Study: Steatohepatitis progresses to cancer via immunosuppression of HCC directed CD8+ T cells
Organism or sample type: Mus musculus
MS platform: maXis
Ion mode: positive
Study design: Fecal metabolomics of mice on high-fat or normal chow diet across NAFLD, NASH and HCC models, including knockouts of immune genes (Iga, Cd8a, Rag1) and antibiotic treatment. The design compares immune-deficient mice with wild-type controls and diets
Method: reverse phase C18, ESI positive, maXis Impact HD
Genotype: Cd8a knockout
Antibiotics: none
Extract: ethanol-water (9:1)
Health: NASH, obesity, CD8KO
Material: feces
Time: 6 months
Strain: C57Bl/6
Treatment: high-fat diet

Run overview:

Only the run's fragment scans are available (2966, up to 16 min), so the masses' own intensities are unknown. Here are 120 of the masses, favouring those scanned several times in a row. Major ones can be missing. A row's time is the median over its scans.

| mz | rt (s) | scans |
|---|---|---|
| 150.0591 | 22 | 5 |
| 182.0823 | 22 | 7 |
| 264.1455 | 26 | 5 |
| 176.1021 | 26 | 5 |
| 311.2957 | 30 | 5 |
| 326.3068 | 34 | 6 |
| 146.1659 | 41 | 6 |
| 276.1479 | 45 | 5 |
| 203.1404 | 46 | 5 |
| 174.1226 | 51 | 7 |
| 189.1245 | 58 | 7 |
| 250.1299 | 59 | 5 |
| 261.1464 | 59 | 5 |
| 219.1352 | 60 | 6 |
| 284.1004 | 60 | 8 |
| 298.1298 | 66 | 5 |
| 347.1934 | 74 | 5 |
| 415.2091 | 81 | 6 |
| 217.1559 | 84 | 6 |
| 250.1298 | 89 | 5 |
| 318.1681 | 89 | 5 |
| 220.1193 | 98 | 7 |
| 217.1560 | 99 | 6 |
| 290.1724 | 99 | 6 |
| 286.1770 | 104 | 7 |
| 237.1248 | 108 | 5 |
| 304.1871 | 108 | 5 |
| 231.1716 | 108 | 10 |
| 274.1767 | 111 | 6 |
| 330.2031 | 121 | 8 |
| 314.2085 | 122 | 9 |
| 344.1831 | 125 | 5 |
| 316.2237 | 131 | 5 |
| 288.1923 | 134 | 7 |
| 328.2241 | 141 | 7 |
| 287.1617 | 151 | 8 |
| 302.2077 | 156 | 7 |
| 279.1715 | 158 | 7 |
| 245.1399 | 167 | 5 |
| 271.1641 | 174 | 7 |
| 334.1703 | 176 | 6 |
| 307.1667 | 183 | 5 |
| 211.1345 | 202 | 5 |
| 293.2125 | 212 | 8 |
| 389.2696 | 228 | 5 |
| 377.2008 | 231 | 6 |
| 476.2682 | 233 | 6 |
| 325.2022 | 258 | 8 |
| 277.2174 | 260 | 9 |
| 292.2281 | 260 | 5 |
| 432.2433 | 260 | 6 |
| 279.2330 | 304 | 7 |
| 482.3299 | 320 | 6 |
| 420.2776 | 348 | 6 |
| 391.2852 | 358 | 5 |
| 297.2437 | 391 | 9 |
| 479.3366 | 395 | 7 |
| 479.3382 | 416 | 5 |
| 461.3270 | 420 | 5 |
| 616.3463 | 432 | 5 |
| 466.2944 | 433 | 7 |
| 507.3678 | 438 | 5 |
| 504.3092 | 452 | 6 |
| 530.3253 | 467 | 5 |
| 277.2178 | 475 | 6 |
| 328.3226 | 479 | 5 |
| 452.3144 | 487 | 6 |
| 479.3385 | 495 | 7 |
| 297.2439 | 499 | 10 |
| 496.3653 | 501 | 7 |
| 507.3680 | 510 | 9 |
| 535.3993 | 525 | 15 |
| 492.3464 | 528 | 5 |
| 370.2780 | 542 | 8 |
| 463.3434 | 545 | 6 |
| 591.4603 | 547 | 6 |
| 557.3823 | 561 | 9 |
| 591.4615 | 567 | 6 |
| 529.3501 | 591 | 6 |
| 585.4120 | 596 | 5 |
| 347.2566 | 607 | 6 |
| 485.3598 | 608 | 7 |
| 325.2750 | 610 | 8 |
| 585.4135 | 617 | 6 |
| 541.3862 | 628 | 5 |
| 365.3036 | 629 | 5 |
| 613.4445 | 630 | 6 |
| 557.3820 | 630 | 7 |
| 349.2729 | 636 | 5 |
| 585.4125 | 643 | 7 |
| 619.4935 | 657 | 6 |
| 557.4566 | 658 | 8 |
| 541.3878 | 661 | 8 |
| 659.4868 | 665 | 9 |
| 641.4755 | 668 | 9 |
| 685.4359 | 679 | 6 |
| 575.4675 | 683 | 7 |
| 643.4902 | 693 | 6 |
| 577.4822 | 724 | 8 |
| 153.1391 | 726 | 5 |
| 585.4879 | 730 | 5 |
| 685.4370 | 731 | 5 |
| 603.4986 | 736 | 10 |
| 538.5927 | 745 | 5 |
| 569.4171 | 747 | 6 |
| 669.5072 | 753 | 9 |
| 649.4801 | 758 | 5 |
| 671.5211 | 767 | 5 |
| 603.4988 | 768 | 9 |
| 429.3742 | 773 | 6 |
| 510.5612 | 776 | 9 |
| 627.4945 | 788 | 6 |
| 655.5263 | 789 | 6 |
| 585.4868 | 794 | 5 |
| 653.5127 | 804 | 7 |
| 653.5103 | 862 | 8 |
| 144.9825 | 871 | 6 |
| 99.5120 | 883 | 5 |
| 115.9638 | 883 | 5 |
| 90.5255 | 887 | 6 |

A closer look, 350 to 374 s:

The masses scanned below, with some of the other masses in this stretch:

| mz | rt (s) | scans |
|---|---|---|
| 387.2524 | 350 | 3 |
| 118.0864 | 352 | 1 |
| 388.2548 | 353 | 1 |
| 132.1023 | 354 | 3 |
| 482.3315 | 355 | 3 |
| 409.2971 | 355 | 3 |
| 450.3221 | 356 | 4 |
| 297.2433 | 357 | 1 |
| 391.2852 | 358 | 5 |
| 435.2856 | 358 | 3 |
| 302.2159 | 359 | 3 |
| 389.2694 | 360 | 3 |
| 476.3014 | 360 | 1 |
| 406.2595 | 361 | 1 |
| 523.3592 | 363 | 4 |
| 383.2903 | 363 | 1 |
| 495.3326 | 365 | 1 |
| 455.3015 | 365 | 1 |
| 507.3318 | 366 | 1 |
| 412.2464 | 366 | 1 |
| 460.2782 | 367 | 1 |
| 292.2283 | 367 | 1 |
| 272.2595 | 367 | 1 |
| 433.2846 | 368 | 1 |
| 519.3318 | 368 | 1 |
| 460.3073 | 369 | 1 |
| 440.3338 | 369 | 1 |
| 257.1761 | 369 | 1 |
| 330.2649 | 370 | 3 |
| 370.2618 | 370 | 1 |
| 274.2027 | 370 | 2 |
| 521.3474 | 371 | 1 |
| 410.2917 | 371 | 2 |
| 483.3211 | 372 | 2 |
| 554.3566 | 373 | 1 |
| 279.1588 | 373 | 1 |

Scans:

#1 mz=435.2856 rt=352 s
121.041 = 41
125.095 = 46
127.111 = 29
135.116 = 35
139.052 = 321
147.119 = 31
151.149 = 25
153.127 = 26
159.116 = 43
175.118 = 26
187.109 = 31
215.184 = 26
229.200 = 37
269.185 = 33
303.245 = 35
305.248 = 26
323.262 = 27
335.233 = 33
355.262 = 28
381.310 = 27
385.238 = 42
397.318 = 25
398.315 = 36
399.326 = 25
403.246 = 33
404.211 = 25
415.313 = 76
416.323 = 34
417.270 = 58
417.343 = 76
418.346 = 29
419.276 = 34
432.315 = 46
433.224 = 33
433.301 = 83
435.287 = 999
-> Best ion formula, uncertain: C27H40NaO3+. This ion alone may not settle the call.

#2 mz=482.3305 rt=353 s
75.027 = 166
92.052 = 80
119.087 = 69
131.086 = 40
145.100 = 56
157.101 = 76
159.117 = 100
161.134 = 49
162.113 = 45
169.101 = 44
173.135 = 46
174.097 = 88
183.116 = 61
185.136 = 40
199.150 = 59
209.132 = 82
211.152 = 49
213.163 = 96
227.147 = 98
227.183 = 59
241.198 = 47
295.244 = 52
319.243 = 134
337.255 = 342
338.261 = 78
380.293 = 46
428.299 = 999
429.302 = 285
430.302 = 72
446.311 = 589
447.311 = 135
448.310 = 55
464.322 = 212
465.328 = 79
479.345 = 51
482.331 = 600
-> [M+H]+ of C27H47NO4S; a weak lead is CSCCNC(=O)CCC(C)C1CCC2C3C(O)CC4CC(O)CCC4(C)C3CC(O)C12C or something close to it. Estimated probability 0.52. Likely class: Steroids and steroid derivatives.
Annotated peaks:
482.331 C27H48NO4S+ (precursor)
464.322 C27H46NO3S+ loss of H2O
446.311 C27H44NO2S+ loss of 2 H2O
428.299 C27H42NOS+ loss of 3 H2O
380.293 C26H38NO+
295.244 C19H35S+
241.198 C15H29S+
227.183 C14H27S+
227.147 C13H23OS+
213.163 C16H21+
211.152 C13H23S+
209.132 C16H17+
199.150 C12H23S+
185.136 C11H21S+
183.116 C14H15+
173.135 C10H21S+
169.101 C13H13+
162.113 C7H16NO3+
159.117 C12H15+
157.101 C12H13+
145.100 C11H13+
131.086 C10H11+
119.087 C9H11+
92.052 C3H10NS+
75.027 C3H7S+
Possible structures for C27H47NO4S [M+H]+ (probability):
0.41 CSCCNC(=O)CCC(C)C1CCC2C3C(O)CC4CC(O)CCC4(C)C3CC(O)C12C
0.12 CSCCNC(=O)CCC(C)C1CCC2C3C(O)C(O)C4CC(O)CCC4(C)C3CCC12C
0.47 other

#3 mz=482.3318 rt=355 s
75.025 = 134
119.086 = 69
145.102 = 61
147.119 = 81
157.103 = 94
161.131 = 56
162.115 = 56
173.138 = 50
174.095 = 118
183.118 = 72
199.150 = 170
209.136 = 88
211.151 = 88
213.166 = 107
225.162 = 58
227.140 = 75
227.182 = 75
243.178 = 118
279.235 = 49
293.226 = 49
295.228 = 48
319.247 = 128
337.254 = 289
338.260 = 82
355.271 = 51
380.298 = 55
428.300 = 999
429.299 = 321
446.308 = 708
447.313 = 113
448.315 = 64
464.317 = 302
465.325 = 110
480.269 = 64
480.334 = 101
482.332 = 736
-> [M+H]+ of C27H47NO4S; a weak lead is CSCCNC(=O)CCC(C)C1CCC2C3C(O)CC4CC(O)CCC4(C)C3CC(O)C12C or something close to it. Estimated probability 0.52. Likely class: Steroids and steroid derivatives.
Annotated peaks:
482.332 C27H48NO4S+ (precursor)
464.317 C27H46NO3S+ loss of H2O
446.308 C27H44NO2S+ loss of 2 H2O
429.299 C24H45O4S+ loss of C3H3N
428.300 C27H42NOS+ loss of 3 H2O
319.247 C21H35S+
295.228 C18H31O3+
279.235 C18H31O2+
243.178 C14H27OS+
227.182 C14H27S+
225.162 C17H21+
211.151 C13H23S+
209.136 C13H21S+
174.095 C8H16NOS+
173.138 C10H21S+
161.131 C12H17+
157.103 C9H17S+
147.119 C8H19S+
145.102 C11H13+
119.086 C9H11+
75.025 C3H7S+
Possible structures for C27H47NO4S [M+H]+ (probability):
0.41 CSCCNC(=O)CCC(C)C1CCC2C3C(O)CC4CC(O)CCC4(C)C3CC(O)C12C
0.12 CSCCNC(=O)CCC(C)C1CCC2C3C(O)C(O)C4CC(O)CCC4(C)C3CCC12C
0.47 other

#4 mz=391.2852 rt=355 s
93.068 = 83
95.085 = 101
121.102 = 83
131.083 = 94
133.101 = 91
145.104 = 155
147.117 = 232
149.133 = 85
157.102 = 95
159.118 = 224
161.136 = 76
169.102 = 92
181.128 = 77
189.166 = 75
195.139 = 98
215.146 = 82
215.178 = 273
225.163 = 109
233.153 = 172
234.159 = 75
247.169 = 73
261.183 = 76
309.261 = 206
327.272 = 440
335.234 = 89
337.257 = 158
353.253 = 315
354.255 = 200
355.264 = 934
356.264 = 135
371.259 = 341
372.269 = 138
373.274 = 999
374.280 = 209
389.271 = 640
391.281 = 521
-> Composition C24H39O4+; not identified further. Estimated probability 1.00. Likely class: Steroids and steroid derivatives.
Annotated peaks:
391.281 C24H39O4+ (precursor)
373.274 C24H37O3+ loss of H2O
355.264 C24H35O2+ loss of 2 H2O
309.261 C23H33+
261.183 C17H25O2+
247.169 C16H23O2+
233.153 C15H21O2+
215.178 C16H23+
195.139 C12H19O2+
189.166 C14H21+
169.102 C13H13+
159.118 C12H15+
157.102 C12H13+
149.133 C11H17+
147.117 C11H15+
133.101 C10H13+
121.102 C9H13+
95.085 C7H11+

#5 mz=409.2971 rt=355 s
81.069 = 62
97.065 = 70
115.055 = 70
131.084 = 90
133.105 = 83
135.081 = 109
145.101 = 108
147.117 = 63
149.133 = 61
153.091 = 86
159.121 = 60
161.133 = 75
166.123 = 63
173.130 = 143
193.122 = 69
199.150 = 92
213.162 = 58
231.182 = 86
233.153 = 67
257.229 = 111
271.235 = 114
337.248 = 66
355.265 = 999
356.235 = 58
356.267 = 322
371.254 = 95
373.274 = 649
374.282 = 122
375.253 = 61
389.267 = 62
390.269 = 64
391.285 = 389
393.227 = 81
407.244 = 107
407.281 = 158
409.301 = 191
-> Likely Muricholic acid, CC(CCC(=O)O)C1CCC2C3C(O)C(O)C4CC(O)CCC4(C)C3CCC12C or a close isomer (C24H40O5, [M+H]+). Estimated probability 0.75.
Annotated peaks:
391.285 C24H39O4+ loss of H2O
375.253 C23H35O4+
373.274 C24H37O3+ loss of 2 H2O
355.265 C24H35O2+ loss of 3 H2O
233.153 C15H21O2+
213.162 C16H21+
199.150 C15H19+
193.122 C12H17O2+
161.133 C12H17+
153.091 C9H13O2+
149.133 C11H17+
147.117 C11H15+
145.101 C11H13+
135.081 C9H11O+
131.084 C10H11+
115.055 C9H7+
97.065 C6H9O+
81.069 C6H9+
Possible structures for C24H40O5 [M+H]+ (probability):
0.17 Muricholic acid, CC(CCC(=O)O)C1CCC2C3C(O)C(O)C4CC(O)CCC4(C)C3CCC12C
0.04 3alpha,11beta,12beta-Trihydroxy-5beta-cholan-24-oic Acid, CC(CCC(=O)O)C1CCC2C3CCC4CC(O)CCC4(C)C3C(O)C(O)C12C
0.03 3beta,5alpha,6beta-Trihydroxycholan-24-oic Acid, CC(CCC(=O)O)C1CCC2C3CC(O)C4(O)CC(O)CCC4(C)C3CCC12C
0.76 other

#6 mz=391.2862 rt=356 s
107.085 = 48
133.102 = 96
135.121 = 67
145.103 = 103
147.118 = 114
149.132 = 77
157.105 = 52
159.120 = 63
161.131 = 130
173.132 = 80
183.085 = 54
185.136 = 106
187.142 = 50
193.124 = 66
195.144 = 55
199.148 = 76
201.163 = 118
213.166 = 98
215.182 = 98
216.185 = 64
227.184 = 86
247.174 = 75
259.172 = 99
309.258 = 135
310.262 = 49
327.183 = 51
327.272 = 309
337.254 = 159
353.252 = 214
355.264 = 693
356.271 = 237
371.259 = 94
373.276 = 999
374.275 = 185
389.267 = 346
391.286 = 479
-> Comes out with scan 5, and together they fit one molecule, C24H40O5, as [M+H]+ there and [M+H-H2O]+ here. Going by this scan only: Formula C24H38O4, ion [M+H]+. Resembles 12-Ketolithocholic acid (CC(CCC(=O)O)C1CCC2C3CCC4CC(O)CCC4(C)C3CC(=O)C12C) but not peak for peak; possibly an isomer.
Annotated peaks:
391.286 C24H39O4+ (precursor)
373.276 C24H37O3+ loss of H2O
355.264 C24H35O2+ loss of 2 H2O
337.254 C24H33O+ loss of 3 H2O
309.258 C23H33+
201.163 C15H21+
199.148 C15H19+
173.132 C13H17+
161.131 C12H17+
149.132 C11H17+
147.118 C11H15+
145.103 C11H13+
133.102 C10H13+
107.085 C8H11+

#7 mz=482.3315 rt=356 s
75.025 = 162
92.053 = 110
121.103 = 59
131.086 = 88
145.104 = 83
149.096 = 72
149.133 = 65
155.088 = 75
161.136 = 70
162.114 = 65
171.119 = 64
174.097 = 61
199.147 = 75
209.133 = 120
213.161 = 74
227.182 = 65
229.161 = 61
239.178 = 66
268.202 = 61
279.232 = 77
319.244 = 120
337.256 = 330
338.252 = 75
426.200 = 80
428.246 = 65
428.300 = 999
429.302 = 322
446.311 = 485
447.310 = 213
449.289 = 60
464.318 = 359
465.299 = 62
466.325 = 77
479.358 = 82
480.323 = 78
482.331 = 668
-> [M+H]+ of C27H47NO4S; a weak lead is CSCCNC(=O)CCC(C)C1CCC2C3C(O)CC4CC(O)CCC4(C)C3CC(O)C12C or something close to it. Estimated probability 0.52.
Annotated peaks:
482.331 C27H48NO4S+ (precursor)
465.299 C27H45O4S+ loss of NH3
464.318 C27H46NO3S+ loss of H2O
446.311 C27H44NO2S+ loss of 2 H2O
428.300 C27H42NOS+ loss of 3 H2O
338.252 C20H36NOS+
337.256 C21H37OS+
279.232 C18H31O2+
239.178 C18H23+
229.161 C13H25OS+
227.182 C14H27S+
209.133 C16H17+
199.147 C15H19+
171.119 C10H19S+
162.114 C7H16NO3+
161.136 C9H21S+
155.088 C9H15S+
149.133 C11H17+
149.096 C10H13O+
145.104 C8H17S+
131.086 C10H11+
92.053 C3H10NS+
75.025 C3H7S+
Possible structures for C27H47NO4S [M+H]+ (probability):
0.41 CSCCNC(=O)CCC(C)C1CCC2C3C(O)CC4CC(O)CCC4(C)C3CC(O)C12C
0.12 CSCCNC(=O)CCC(C)C1CCC2C3C(O)C(O)C4CC(O)CCC4(C)C3CCC12C
0.47 other

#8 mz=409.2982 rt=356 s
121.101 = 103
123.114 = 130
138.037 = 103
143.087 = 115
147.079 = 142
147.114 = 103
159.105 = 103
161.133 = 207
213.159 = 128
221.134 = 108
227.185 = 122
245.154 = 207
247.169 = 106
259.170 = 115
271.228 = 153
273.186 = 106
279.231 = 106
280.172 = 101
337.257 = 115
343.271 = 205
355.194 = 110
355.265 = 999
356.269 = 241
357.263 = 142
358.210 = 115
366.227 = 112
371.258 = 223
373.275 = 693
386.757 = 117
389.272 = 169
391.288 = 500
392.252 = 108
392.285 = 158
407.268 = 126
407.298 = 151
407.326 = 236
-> Best ion formula, uncertain: C24H41O5+.

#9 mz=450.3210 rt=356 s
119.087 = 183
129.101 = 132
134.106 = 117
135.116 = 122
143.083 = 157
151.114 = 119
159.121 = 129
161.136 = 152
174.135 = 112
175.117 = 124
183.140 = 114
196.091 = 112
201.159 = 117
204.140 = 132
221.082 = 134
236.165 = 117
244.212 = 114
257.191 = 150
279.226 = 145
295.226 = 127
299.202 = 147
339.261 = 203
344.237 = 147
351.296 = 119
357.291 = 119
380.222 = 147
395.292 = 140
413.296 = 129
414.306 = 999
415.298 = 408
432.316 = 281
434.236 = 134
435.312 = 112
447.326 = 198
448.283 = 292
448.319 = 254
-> Best ion formula, uncertain: C26H44NO5+.

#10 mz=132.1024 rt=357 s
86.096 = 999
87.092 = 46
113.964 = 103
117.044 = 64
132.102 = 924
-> Ion C6H14NO2+, likely [M+H]+ of C6H13NO2; structure open. Estimated probability 0.95. Likely class: Carboxylic acids and derivatives.
Annotated peaks:
132.102 C6H14NO2+ (precursor)
86.096 C5H12N+ loss of CH2O2

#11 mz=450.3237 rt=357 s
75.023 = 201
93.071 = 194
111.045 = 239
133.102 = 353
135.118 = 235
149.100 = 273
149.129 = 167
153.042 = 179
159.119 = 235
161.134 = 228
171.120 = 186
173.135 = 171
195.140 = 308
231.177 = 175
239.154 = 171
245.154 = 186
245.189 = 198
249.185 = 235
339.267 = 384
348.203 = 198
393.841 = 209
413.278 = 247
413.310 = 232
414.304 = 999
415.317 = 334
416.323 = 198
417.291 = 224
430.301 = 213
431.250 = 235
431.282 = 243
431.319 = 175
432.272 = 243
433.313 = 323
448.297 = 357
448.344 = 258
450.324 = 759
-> [M+H]+ of C26H43NO5; a weak lead is glycodeoxycholic acid, CC(CCC(=O)NCC(=O)O)C1CCC2C3CCC4CC(O)CCC4(C)C3CC(O)C12C or something close to it.

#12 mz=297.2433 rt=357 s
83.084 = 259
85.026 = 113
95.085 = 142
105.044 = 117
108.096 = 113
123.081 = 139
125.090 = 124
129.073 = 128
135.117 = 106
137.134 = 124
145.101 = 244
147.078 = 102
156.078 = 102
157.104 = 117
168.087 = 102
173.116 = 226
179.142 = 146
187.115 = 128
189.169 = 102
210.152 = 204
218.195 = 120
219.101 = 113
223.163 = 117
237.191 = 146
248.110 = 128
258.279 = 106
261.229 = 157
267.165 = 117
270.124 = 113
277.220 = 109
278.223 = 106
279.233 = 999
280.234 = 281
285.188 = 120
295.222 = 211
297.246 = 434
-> Best ion formula, uncertain: C18H33O3+. Some main peaks are unassigned, so the spectrum may be mixed.

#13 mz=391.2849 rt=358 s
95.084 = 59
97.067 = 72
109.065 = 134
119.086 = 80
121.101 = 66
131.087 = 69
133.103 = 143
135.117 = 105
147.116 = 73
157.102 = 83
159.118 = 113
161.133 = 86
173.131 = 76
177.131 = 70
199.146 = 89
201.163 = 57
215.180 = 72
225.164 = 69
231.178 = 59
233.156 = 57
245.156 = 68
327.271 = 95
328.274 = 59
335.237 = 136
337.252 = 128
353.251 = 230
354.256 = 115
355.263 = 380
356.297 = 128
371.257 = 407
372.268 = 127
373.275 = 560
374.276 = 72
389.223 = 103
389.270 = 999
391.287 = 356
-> Comes out with scan 5, and together they fit one molecule, C24H40O5, as [M+H]+ there and [M+H-H2O]+ here. The ion is then C24H39O4+.

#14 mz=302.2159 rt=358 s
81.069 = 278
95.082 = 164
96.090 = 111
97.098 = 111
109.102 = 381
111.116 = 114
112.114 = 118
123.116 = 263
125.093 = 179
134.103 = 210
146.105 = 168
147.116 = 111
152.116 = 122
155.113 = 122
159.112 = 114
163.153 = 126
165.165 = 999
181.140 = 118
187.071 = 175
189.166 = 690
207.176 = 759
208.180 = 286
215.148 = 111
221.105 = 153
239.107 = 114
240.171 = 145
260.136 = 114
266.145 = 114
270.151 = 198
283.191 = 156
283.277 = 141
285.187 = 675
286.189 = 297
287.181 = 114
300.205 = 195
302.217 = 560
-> Best ion formula, uncertain: C16H32NO2S+. This scan alone may not settle the call. Estimated probability 0.80.
Annotated peaks:
302.217 C16H32NO2S+ (precursor)
285.187 C16H29O2S+ loss of NH3
215.148 C12H23OS+ loss of C4H9NO
207.176 C14H23O+
189.166 C11H25S+
165.165 C12H21+
147.116 C11H15+
123.116 C9H15+
111.116 C8H15+
109.102 C8H13+
81.069 C6H9+

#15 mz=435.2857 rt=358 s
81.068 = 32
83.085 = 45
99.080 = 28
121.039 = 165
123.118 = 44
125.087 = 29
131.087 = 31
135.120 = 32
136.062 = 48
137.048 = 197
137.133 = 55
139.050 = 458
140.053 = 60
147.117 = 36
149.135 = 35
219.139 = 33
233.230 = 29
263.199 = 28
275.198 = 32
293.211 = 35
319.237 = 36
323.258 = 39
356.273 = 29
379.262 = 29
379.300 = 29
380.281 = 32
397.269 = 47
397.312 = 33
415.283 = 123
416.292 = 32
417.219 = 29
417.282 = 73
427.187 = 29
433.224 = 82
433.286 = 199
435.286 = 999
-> Best ion formula, uncertain: C27H40NaO3+. This ion alone may not settle the call.

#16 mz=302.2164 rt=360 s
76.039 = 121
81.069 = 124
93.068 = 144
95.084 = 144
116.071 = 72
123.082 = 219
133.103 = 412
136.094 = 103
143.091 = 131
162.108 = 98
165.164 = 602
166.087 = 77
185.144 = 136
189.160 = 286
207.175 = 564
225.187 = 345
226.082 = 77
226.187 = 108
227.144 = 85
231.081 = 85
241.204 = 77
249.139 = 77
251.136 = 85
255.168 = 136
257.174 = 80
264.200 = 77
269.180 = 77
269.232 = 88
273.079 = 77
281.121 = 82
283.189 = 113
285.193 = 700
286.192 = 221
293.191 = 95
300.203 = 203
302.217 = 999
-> Best ion formula, uncertain: C16H32NO2S+. This scan alone may not settle the call.

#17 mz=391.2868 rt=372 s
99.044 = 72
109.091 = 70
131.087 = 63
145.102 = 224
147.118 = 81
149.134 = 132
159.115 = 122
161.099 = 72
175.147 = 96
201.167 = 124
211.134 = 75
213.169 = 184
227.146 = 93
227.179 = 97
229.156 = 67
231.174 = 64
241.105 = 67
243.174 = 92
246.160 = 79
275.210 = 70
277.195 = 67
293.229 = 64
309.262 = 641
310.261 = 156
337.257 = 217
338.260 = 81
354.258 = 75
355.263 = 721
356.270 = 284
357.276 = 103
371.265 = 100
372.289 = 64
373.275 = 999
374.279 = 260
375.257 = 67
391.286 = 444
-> This mass peaks at the same time as that of scan 5, and together they fit one molecule, C24H40O5, as [M+H]+ there and [M+H-H2O]+ here. From this scan alone: Tentatively 12-Ketolithocholic acid, CC(CCC(=O)O)C1CCC2C3CCC4CC(O)CCC4(C)C3CC(=O)C12C (C24H38O4, [M+H]+). Estimated probability 0.51. Likely class: Steroids and steroid derivatives.
Annotated peaks:
391.286 C24H39O4+ (precursor)
373.275 C24H37O3+ loss of H2O
355.263 C24H35O2+ loss of 2 H2O
293.229 C22H29+
277.195 C21H25+
243.174 C17H23O+
231.174 C16H23O+
227.179 C17H23+
211.134 C12H19O3+
175.147 C13H19+
147.118 C11H15+
145.102 C11H13+
131.087 C10H11+
99.044 C5H7O2+
Possible structures for C24H38O4 [M+H]+ (probability):
0.51 12-Ketolithocholic acid, CC(CCC(=O)O)C1CCC2C3CCC4CC(O)CCC4(C)C3CC(=O)C12C
0.07 CC(CCC(=O)O)C1CCC2C3CCC4CCCCC4(C)C3C(=O)C(O)C12C
0.04 3beta-Hydroxy-11-oxo-5beta-cholan-24-oic Acid, CC(CCC(=O)O)C1CCC2C3CCC4CC(O)CCC4(C)C3C(=O)CC12C
0.04 3a,7k-chenodeoxy-cholic-acid, CC(CCC(=O)O)C1CCC2C3C(=O)CC4CC(O)CCC4(C)C3CCC12C
0.04 7beta-Hydroxy-12-oxo-5beta-cholan-24-oic Acid, CC(CCC(=O)O)C1CCC2C3C(O)CC4CCCCC4(C)C3CC(=O)C12C
0.30 other

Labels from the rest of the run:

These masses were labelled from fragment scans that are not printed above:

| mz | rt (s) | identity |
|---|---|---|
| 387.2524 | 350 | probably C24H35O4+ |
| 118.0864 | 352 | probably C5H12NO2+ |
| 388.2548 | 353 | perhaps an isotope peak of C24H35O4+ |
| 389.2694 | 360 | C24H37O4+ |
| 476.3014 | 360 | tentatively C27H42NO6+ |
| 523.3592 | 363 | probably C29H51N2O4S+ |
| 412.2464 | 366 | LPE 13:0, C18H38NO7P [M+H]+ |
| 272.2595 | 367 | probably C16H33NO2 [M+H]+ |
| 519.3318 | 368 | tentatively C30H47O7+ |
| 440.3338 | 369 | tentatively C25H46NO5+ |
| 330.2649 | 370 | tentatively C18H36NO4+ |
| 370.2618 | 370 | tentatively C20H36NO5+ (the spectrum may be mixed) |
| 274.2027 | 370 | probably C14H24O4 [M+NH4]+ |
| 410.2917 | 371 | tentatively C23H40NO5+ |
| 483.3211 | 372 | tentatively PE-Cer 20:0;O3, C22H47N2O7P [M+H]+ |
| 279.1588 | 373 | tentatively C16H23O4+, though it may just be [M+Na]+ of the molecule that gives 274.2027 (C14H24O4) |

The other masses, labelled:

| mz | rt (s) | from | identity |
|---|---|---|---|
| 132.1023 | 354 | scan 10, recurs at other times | probably C6H13NO2 [M+H]+ (perhaps background, or a peak's tail) |
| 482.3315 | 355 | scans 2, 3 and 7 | tentatively CSCCNC(=O)CCC(C)C1CCC2C3C(O)CC4CC(O)CCC4(C)C3CC(O)C12C or an isomer, C27H47NO4S [M+H]+ |
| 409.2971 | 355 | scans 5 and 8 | likely Muricholic acid or an isomer, C24H40O5 [M+H]+ |
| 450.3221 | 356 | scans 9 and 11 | tentatively glycodeoxycholic acid or an isomer, C26H43NO5 [M+H]+ |
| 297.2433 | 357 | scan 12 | tentatively C18H33O3+ (the spectrum may be mixed) |
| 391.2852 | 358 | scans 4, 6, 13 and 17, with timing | tentatively 12-Ketolithocholic acid or an isomer, C24H38O4 [M+H]+, though it may just be [M+H-H2O]+ of the molecule that gives 409.2971 (likely Muricholic acid or an isomer) |
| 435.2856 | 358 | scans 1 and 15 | tentatively C27H40NaO3+ |
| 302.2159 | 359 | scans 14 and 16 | tentatively C16H32NO2S+ |
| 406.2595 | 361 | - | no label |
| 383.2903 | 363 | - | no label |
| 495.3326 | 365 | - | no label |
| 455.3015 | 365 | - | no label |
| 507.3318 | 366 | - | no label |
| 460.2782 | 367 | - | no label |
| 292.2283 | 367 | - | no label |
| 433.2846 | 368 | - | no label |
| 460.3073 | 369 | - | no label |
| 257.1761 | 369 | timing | probably [M+H]+ of the molecule that gives 274.2027 (C14H24O4) |
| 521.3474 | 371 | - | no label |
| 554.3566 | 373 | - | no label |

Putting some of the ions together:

- At 370 s, 2 masses probably come from one molecule, C14H24O4: 274.2027 [M+NH4]+ and 257.1761 [M+H]+.